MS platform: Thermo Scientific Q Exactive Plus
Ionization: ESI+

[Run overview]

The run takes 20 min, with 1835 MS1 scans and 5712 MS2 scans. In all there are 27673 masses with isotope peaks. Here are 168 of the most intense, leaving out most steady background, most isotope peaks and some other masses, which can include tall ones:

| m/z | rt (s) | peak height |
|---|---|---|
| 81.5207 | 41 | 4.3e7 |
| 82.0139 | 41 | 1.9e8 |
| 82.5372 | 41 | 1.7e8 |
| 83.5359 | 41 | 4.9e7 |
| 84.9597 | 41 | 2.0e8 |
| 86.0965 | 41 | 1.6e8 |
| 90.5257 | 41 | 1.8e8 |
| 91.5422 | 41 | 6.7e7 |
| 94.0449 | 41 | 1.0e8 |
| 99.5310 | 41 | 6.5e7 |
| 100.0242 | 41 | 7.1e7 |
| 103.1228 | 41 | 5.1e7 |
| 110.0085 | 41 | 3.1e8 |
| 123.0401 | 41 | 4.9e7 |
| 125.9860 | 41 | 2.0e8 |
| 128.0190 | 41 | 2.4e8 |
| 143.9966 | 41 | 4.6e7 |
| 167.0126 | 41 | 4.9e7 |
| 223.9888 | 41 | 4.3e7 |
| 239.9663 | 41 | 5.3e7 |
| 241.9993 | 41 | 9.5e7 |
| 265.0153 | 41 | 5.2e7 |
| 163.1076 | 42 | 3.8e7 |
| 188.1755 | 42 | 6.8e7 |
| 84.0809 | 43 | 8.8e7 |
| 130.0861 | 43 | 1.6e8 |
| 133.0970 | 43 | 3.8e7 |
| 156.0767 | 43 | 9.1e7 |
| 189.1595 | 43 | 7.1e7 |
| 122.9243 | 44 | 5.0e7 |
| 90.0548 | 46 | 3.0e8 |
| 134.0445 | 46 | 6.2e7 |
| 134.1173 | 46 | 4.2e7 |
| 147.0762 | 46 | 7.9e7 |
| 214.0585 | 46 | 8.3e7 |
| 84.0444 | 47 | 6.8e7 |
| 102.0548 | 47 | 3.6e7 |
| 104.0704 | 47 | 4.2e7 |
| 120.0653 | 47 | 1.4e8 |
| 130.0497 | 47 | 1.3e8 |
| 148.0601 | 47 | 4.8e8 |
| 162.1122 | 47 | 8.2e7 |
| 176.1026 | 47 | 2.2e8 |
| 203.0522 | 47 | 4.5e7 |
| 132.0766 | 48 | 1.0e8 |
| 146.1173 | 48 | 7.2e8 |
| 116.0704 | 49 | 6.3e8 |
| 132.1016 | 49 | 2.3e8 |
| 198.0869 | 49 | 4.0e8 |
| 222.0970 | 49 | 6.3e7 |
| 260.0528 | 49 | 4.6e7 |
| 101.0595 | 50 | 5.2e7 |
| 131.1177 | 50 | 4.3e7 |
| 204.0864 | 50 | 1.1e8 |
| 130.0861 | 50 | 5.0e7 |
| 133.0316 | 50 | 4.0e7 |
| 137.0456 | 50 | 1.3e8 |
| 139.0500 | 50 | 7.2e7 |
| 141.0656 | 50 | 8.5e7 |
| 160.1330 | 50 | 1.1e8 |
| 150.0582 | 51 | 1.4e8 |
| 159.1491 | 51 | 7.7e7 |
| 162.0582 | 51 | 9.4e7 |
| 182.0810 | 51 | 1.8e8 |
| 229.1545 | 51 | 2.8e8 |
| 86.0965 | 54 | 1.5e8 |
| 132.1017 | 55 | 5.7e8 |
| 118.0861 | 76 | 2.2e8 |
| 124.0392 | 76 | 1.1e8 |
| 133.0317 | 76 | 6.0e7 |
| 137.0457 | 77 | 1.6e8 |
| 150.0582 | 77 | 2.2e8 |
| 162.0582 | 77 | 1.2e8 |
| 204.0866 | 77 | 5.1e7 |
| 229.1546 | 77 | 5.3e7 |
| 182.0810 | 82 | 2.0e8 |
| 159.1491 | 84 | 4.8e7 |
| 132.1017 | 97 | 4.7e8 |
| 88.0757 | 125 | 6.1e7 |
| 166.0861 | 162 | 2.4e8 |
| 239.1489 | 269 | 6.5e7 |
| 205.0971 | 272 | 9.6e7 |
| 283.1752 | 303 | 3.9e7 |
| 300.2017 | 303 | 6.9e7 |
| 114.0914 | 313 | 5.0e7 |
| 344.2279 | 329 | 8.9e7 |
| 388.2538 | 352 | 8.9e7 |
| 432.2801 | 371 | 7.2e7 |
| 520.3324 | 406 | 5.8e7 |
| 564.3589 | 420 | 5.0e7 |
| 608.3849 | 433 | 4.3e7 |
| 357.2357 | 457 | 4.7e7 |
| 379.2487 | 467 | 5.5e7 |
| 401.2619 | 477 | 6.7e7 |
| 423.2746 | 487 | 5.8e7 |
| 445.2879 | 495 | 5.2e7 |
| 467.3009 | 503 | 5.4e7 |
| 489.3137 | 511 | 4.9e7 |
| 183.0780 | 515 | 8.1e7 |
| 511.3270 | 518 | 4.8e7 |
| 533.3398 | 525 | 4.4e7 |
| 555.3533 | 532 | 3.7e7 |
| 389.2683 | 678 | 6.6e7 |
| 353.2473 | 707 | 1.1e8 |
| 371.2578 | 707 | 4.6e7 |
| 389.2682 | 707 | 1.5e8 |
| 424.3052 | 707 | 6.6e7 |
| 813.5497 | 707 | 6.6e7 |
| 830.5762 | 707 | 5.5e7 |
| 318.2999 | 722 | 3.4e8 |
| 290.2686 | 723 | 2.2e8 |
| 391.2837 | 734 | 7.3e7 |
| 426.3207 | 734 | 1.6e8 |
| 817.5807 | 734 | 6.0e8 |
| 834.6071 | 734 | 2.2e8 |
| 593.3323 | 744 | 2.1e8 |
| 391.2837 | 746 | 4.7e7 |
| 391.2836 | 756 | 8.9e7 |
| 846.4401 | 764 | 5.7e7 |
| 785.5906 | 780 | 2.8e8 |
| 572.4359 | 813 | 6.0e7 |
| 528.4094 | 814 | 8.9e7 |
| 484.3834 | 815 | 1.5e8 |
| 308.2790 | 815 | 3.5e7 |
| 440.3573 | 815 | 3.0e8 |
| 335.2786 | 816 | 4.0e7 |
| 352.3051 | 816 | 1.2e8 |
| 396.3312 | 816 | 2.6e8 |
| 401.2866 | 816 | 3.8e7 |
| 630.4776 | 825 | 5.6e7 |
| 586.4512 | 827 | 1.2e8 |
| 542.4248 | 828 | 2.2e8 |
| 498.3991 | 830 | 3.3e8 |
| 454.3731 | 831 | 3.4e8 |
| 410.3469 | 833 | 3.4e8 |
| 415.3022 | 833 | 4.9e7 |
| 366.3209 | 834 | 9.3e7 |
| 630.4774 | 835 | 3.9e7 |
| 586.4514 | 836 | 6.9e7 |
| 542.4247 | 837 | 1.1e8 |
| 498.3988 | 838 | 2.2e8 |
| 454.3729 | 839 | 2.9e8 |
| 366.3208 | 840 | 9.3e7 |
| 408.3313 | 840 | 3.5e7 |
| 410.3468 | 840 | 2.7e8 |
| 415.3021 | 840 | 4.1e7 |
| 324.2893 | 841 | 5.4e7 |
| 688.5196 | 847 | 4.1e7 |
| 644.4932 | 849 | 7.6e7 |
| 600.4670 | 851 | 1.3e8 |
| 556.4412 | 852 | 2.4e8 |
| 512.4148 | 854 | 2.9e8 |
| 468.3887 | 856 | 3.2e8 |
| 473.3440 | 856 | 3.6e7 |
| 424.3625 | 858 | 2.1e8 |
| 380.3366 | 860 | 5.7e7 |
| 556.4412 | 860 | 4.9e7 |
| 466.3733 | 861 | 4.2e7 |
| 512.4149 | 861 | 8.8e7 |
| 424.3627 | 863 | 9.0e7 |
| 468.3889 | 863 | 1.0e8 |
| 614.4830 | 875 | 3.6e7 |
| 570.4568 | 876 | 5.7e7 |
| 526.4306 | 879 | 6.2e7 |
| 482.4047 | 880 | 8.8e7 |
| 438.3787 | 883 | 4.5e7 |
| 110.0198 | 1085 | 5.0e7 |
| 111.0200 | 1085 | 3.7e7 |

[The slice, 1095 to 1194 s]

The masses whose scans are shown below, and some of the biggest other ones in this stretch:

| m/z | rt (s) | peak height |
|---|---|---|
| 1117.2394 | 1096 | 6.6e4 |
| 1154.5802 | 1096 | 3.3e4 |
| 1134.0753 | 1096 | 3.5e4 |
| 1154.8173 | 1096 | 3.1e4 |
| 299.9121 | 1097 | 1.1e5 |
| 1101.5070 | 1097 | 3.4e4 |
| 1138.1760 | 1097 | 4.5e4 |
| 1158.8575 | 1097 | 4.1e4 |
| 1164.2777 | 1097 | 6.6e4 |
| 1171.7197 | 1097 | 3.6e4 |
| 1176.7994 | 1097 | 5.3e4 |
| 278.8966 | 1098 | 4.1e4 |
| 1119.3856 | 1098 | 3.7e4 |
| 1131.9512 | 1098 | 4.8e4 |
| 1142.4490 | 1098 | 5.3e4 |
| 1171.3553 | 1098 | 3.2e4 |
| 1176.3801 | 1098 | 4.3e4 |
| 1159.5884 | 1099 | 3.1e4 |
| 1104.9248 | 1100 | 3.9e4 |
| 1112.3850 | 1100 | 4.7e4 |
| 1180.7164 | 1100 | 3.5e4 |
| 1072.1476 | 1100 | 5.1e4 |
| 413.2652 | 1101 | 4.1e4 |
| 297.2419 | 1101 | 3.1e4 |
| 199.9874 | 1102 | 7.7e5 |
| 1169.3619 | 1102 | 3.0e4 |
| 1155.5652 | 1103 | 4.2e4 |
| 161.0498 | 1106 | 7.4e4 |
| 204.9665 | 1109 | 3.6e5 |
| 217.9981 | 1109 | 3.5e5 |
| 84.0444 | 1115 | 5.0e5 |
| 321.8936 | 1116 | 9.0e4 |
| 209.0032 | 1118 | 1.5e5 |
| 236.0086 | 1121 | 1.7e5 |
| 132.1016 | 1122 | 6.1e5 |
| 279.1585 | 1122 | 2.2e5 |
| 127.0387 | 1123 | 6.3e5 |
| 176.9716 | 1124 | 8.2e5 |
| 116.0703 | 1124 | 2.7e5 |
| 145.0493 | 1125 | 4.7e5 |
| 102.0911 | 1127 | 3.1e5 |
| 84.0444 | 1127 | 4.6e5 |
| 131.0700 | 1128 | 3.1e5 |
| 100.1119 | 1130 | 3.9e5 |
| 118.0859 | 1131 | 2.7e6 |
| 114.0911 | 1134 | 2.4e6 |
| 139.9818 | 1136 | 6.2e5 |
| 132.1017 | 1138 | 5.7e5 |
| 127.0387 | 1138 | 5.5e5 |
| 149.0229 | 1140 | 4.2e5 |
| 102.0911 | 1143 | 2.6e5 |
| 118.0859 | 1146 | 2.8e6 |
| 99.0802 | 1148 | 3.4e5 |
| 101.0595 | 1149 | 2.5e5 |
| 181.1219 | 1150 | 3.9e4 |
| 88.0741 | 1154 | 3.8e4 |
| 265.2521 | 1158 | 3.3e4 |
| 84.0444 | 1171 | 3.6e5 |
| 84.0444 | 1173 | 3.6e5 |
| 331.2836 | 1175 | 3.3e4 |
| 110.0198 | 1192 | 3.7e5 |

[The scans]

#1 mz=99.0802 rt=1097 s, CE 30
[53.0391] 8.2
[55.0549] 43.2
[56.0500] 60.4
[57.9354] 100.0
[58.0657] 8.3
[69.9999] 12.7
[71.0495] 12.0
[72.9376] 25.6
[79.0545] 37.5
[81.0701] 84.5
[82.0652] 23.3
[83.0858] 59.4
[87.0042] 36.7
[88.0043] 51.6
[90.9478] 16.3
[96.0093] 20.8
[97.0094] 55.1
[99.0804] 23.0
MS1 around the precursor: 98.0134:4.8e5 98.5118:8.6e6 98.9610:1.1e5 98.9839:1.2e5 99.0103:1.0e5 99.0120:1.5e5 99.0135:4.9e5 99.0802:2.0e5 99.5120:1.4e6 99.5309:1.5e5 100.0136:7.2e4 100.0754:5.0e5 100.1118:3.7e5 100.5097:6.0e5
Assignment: Ion C6H11O+, likely [M+H]+ of C6H10O; structure open. The spectrum may be mixed.

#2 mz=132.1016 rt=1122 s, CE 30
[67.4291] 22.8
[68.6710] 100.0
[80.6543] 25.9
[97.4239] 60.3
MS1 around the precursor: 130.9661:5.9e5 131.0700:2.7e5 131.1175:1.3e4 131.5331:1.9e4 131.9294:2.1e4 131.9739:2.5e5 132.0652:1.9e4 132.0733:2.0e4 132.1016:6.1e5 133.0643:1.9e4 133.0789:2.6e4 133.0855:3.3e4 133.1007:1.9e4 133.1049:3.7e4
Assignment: Ion formula probably C6H14NO2+. A better scan would help confirm this. Much of the strong signal is not assigned to this ion.

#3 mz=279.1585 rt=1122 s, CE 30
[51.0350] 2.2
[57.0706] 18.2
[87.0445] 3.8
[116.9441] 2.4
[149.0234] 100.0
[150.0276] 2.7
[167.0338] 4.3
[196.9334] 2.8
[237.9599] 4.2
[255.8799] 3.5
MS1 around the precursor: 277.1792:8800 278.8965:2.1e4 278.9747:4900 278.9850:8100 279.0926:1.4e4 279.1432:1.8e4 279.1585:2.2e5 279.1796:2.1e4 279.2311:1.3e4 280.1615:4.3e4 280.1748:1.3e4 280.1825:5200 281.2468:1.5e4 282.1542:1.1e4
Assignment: Ion C16H23O4+, likely [M+H]+ of C16H22O4; structure open. Likely class: Benzene and substituted derivatives.
Peaks:
167.0338 = C8H7O4+
149.0234 = C8H5O3+
57.0706 = C4H9+

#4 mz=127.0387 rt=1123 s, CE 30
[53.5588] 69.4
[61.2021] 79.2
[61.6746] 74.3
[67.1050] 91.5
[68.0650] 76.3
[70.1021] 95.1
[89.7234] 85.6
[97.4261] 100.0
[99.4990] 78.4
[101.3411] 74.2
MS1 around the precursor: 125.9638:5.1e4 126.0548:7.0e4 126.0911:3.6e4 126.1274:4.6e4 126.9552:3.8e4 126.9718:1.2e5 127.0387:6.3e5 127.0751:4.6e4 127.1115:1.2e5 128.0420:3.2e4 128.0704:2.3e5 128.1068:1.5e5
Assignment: Ion formula probably C6H7O3+. This ion alone may not settle the call. Much of the strong signal is not assigned to this ion.

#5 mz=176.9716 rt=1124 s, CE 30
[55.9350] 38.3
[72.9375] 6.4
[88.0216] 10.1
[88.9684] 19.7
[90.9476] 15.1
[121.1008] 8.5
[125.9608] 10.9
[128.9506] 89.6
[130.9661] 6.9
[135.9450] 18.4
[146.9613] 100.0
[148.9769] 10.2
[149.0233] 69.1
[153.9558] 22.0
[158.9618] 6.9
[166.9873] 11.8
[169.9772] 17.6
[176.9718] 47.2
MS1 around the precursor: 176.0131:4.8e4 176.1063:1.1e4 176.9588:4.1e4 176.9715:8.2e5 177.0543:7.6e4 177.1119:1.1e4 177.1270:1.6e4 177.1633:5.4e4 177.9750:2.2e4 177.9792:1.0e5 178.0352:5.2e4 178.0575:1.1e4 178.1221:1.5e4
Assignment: Reads as inorganic or metal-containing ion.

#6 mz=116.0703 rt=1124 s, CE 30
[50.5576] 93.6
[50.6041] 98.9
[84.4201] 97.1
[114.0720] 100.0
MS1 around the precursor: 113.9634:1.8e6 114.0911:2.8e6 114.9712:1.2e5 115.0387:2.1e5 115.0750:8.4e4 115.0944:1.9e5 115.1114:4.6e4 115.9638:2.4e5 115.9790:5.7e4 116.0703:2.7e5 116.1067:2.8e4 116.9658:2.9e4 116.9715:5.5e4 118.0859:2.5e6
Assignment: Ion formula probably C5H10NO2+. A better scan would help confirm this. Much of the strong signal is not assigned to this ion. The spectrum may be mixed.

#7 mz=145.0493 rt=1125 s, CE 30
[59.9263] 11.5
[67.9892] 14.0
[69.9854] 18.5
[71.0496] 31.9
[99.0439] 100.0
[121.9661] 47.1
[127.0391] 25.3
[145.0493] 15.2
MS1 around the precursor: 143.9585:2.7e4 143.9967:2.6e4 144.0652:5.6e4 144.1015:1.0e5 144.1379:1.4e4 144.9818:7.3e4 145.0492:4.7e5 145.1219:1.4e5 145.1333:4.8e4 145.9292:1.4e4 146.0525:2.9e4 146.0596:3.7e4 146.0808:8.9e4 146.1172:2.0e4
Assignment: Composition C6H9O4+; not identified further. A better scan would help confirm this.
Peaks:
145.0493 = C6H9O4+ (precursor)
127.0391 = C6H7O3+
99.0439 = C5H7O2+
71.0496 = C4H7O+
67.9892 = C3O2+•

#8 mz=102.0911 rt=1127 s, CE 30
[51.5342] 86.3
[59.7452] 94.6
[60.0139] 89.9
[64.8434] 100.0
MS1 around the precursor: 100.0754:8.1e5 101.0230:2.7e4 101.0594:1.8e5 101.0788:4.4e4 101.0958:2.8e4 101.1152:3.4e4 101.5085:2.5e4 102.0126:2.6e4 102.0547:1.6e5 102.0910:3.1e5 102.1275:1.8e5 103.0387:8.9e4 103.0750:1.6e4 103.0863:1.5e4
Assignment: Ion formula probably C5H12NO+. A better scan would help confirm this. Much of the strong signal is not assigned to this ion. The spectrum may be mixed.

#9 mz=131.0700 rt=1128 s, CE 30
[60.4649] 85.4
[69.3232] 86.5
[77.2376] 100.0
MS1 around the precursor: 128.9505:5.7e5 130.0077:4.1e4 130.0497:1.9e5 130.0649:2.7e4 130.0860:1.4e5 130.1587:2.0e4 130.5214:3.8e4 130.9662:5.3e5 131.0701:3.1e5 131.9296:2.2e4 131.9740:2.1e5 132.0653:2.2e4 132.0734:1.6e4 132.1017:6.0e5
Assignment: Ion formula probably C6H11O3+. A better scan would help confirm this. Much of the strong signal is not assigned to this ion. The spectrum may be mixed.

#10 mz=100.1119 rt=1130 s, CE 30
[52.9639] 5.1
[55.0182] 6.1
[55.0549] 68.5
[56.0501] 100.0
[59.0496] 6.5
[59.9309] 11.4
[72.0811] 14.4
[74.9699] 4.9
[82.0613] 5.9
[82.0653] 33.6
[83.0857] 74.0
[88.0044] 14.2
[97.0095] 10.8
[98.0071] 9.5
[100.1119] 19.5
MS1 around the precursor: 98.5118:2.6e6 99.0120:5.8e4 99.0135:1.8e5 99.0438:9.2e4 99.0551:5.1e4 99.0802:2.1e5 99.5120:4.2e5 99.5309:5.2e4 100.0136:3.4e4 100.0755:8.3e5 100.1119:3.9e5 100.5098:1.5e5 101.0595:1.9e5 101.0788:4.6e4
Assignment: Ion formula probably C6H14N+. The call may need more than this one scan. The spectrum may be mixed.
Peaks:
100.1119 = C6H14N+ (precursor)
83.0857 = C6H11+
72.0811 = C4H10N+
56.0501 = C3H6N+
55.0549 = C4H7+
Candidates for C6H13N [M+H]+, with the chance of each:
Cyclohexylamine, NC1CCCCC1 42%
something else 58%

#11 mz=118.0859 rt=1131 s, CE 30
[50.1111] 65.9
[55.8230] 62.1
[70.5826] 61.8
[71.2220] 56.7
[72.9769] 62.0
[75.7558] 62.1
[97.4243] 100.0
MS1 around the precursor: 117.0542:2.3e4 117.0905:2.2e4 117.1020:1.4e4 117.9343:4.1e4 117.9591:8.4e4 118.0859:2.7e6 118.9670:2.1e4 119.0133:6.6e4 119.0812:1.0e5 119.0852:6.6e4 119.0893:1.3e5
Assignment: Ion formula probably C5H12NO2+. A better scan would help confirm this. Much of the strong signal is not assigned to this ion.

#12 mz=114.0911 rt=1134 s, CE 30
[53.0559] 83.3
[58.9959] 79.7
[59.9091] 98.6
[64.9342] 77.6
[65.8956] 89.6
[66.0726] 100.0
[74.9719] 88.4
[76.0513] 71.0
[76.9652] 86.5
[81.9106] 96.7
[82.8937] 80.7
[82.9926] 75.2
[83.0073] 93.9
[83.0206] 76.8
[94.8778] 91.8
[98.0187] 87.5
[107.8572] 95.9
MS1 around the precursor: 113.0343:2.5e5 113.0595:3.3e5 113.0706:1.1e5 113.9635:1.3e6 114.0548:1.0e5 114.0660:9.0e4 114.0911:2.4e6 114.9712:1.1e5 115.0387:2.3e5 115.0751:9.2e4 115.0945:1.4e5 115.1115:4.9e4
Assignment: Ion formula probably C6H12NO+. Much of the strong signal is not assigned to this ion.

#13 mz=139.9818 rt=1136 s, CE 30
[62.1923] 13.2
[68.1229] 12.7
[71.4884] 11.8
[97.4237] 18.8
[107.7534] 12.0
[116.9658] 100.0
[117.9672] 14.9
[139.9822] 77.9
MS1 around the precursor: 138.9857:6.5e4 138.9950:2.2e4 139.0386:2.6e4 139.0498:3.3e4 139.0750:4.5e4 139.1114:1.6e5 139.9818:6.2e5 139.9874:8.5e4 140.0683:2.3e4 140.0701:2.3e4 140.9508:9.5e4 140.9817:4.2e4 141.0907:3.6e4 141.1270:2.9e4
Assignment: Reads as inorganic or metal-containing ion. A better scan would help confirm this.

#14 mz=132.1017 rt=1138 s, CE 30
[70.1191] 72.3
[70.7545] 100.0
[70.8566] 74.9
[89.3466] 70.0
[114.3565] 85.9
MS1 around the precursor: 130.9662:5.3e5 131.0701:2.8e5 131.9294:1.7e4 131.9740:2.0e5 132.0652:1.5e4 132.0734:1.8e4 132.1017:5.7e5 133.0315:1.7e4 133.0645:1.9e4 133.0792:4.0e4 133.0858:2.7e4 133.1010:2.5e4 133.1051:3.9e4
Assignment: Composition C6H14NO2+; not identified further. A better scan would help confirm this. Much of the strong signal is not assigned to this ion.

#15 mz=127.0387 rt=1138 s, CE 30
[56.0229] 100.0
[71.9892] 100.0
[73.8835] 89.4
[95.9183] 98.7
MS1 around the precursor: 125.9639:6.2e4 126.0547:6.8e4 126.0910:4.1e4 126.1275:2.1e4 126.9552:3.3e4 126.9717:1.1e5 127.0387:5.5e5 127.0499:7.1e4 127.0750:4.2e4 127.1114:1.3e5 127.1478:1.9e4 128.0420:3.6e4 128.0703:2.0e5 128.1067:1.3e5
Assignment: Ion formula probably C6H7O3+. Much of the strong signal is not assigned to this ion.

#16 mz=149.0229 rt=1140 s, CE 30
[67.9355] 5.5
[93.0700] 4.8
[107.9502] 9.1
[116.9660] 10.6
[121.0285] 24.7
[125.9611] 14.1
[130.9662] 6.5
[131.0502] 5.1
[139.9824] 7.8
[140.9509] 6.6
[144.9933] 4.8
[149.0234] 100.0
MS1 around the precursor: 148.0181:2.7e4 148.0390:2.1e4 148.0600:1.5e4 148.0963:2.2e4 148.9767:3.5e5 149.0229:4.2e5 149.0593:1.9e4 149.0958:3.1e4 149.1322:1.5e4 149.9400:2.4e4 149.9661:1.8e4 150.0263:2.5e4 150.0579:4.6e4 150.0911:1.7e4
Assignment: Composition C8H5O3+; not identified further. May be an in-source fragment. The spectrum may be mixed.

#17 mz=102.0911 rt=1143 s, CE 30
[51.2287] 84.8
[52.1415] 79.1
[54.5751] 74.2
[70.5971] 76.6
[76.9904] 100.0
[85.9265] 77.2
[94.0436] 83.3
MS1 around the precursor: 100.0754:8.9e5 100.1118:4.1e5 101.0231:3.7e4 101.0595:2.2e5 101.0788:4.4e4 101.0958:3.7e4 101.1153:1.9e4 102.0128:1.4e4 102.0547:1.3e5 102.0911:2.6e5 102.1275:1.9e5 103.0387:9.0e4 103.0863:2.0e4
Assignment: Ion formula probably C5H12NO+. Much of the strong signal is not assigned to this ion. The spectrum may be mixed.

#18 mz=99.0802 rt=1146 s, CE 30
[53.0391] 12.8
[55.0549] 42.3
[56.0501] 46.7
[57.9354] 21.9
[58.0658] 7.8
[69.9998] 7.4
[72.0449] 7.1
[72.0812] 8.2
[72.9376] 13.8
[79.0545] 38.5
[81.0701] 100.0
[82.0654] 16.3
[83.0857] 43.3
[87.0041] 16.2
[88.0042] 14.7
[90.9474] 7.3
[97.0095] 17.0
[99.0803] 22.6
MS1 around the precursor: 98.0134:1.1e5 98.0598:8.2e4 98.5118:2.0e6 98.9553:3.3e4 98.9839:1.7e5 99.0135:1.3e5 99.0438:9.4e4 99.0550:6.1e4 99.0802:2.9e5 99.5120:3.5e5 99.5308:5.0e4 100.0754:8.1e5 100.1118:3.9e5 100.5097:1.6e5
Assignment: Ion C6H11O+, likely [M+H]+ of C6H10O; structure open. The spectrum may be mixed.

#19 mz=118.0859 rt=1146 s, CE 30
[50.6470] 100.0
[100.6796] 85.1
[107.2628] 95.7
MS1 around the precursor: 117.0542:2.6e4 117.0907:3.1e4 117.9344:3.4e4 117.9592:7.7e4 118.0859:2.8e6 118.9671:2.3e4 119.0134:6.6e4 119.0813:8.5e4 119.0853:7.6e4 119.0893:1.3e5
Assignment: Ion formula probably C5H12NO2+. A better scan would help confirm this. Much of the strong signal is not assigned to this ion.

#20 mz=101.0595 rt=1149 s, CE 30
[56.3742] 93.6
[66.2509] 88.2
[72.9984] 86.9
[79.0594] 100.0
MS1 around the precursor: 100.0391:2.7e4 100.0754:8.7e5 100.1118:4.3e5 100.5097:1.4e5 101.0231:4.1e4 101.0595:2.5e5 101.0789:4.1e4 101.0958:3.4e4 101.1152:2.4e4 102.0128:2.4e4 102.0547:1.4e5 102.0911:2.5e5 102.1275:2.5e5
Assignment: Ion formula probably C5H9O2+. A better scan would help confirm this. Much of the strong signal is not assigned to this ion. The spectrum may be mixed.

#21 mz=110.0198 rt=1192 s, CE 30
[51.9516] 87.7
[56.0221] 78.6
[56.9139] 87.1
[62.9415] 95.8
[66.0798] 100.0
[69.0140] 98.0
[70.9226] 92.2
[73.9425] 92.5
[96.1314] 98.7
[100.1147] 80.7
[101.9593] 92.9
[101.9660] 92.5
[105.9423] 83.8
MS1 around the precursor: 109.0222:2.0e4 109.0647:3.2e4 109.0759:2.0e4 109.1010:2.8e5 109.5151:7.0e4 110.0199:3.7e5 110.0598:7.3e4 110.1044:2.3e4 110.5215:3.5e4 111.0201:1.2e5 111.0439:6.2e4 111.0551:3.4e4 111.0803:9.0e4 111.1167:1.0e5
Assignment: Reads as inorganic or metal-containing ion.

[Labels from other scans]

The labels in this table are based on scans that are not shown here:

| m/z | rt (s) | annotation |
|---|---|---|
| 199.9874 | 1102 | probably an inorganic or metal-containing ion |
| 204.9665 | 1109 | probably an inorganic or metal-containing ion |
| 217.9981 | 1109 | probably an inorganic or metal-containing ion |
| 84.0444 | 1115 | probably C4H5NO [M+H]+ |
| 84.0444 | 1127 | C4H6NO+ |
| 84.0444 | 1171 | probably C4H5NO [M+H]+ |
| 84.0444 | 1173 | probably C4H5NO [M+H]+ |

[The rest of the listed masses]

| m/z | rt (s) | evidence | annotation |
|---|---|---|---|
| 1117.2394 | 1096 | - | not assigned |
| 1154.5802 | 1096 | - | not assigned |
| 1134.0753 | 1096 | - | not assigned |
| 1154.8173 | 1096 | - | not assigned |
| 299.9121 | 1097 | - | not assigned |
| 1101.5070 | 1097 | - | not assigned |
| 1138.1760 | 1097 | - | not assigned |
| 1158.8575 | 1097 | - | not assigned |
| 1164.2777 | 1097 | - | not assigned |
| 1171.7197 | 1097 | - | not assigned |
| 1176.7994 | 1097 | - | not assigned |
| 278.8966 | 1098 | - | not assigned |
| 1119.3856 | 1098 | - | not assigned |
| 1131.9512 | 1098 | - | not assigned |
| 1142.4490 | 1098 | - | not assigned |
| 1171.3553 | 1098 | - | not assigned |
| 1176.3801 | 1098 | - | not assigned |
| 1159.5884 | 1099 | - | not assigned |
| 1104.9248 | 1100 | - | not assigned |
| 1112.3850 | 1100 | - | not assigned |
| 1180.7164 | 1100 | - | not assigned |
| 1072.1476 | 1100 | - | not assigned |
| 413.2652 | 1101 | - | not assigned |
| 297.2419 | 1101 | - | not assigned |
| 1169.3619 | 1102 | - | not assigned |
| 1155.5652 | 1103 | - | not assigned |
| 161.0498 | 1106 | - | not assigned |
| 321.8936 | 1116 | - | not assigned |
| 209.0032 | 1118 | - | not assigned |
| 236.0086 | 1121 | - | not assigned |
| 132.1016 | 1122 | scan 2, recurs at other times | tentatively C6H14NO2+ (the spectrum may be mixed) (perhaps background, or a peak's tail) |
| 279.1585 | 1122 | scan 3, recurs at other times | probably C16H22O4 [M+H]+ (perhaps background, or a peak's tail) |
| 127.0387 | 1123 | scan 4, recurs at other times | tentatively C6H7O3+ (the spectrum may be mixed) (perhaps background, or a peak's tail) |
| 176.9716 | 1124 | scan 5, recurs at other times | probably an inorganic or metal-containing ion (perhaps background, or a peak's tail) |
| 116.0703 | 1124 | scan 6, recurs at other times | tentatively C5H10NO2+ (the spectrum may be mixed) (perhaps background, or a peak's tail) |
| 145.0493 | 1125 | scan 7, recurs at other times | probably C6H9O4+ (perhaps background, or a peak's tail) |
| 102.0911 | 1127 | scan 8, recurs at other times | tentatively C5H12NO+ (the spectrum may be mixed) (perhaps background, or a peak's tail) |
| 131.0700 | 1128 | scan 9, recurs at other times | tentatively C6H11O3+ (the spectrum may be mixed) (perhaps background, or a peak's tail) |
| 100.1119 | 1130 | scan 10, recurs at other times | tentatively C6H14N+ (the spectrum may be mixed) (perhaps background, or a peak's tail) |
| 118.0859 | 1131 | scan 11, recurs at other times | tentatively C5H12NO2+ (the spectrum may be mixed) (perhaps background, or a peak's tail) |
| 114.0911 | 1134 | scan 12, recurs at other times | tentatively C6H12NO+ (the spectrum may be mixed) (perhaps background, or a peak's tail) |
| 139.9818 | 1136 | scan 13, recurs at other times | probably an inorganic or metal-containing ion (perhaps background, or a peak's tail) |
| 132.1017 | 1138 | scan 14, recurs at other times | probably C6H14NO2+ (the spectrum may be mixed) (perhaps background, or a peak's tail) |
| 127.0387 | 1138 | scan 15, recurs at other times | tentatively C6H7O3+ (the spectrum may be mixed) (perhaps background, or a peak's tail) |
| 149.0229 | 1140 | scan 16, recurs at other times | probably C8H5O3+ (the spectrum may be mixed) (perhaps background, or a peak's tail) |
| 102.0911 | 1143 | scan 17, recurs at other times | tentatively C5H12NO+ (the spectrum may be mixed) (perhaps background, or a peak's tail) |
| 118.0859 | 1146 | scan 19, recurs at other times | tentatively C5H12NO2+ (the spectrum may be mixed) (perhaps background, or a peak's tail) |
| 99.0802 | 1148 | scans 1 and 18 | probably C6H10O [M+H]+ (the spectrum may be mixed) |
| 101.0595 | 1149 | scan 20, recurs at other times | tentatively C5H9O2+ (the spectrum may be mixed) (perhaps background, or a peak's tail) |
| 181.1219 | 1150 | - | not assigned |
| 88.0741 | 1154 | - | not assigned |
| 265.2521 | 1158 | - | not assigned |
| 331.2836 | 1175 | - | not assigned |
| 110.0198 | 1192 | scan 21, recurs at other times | probably an inorganic or metal-containing ion (perhaps background, or a peak's tail) |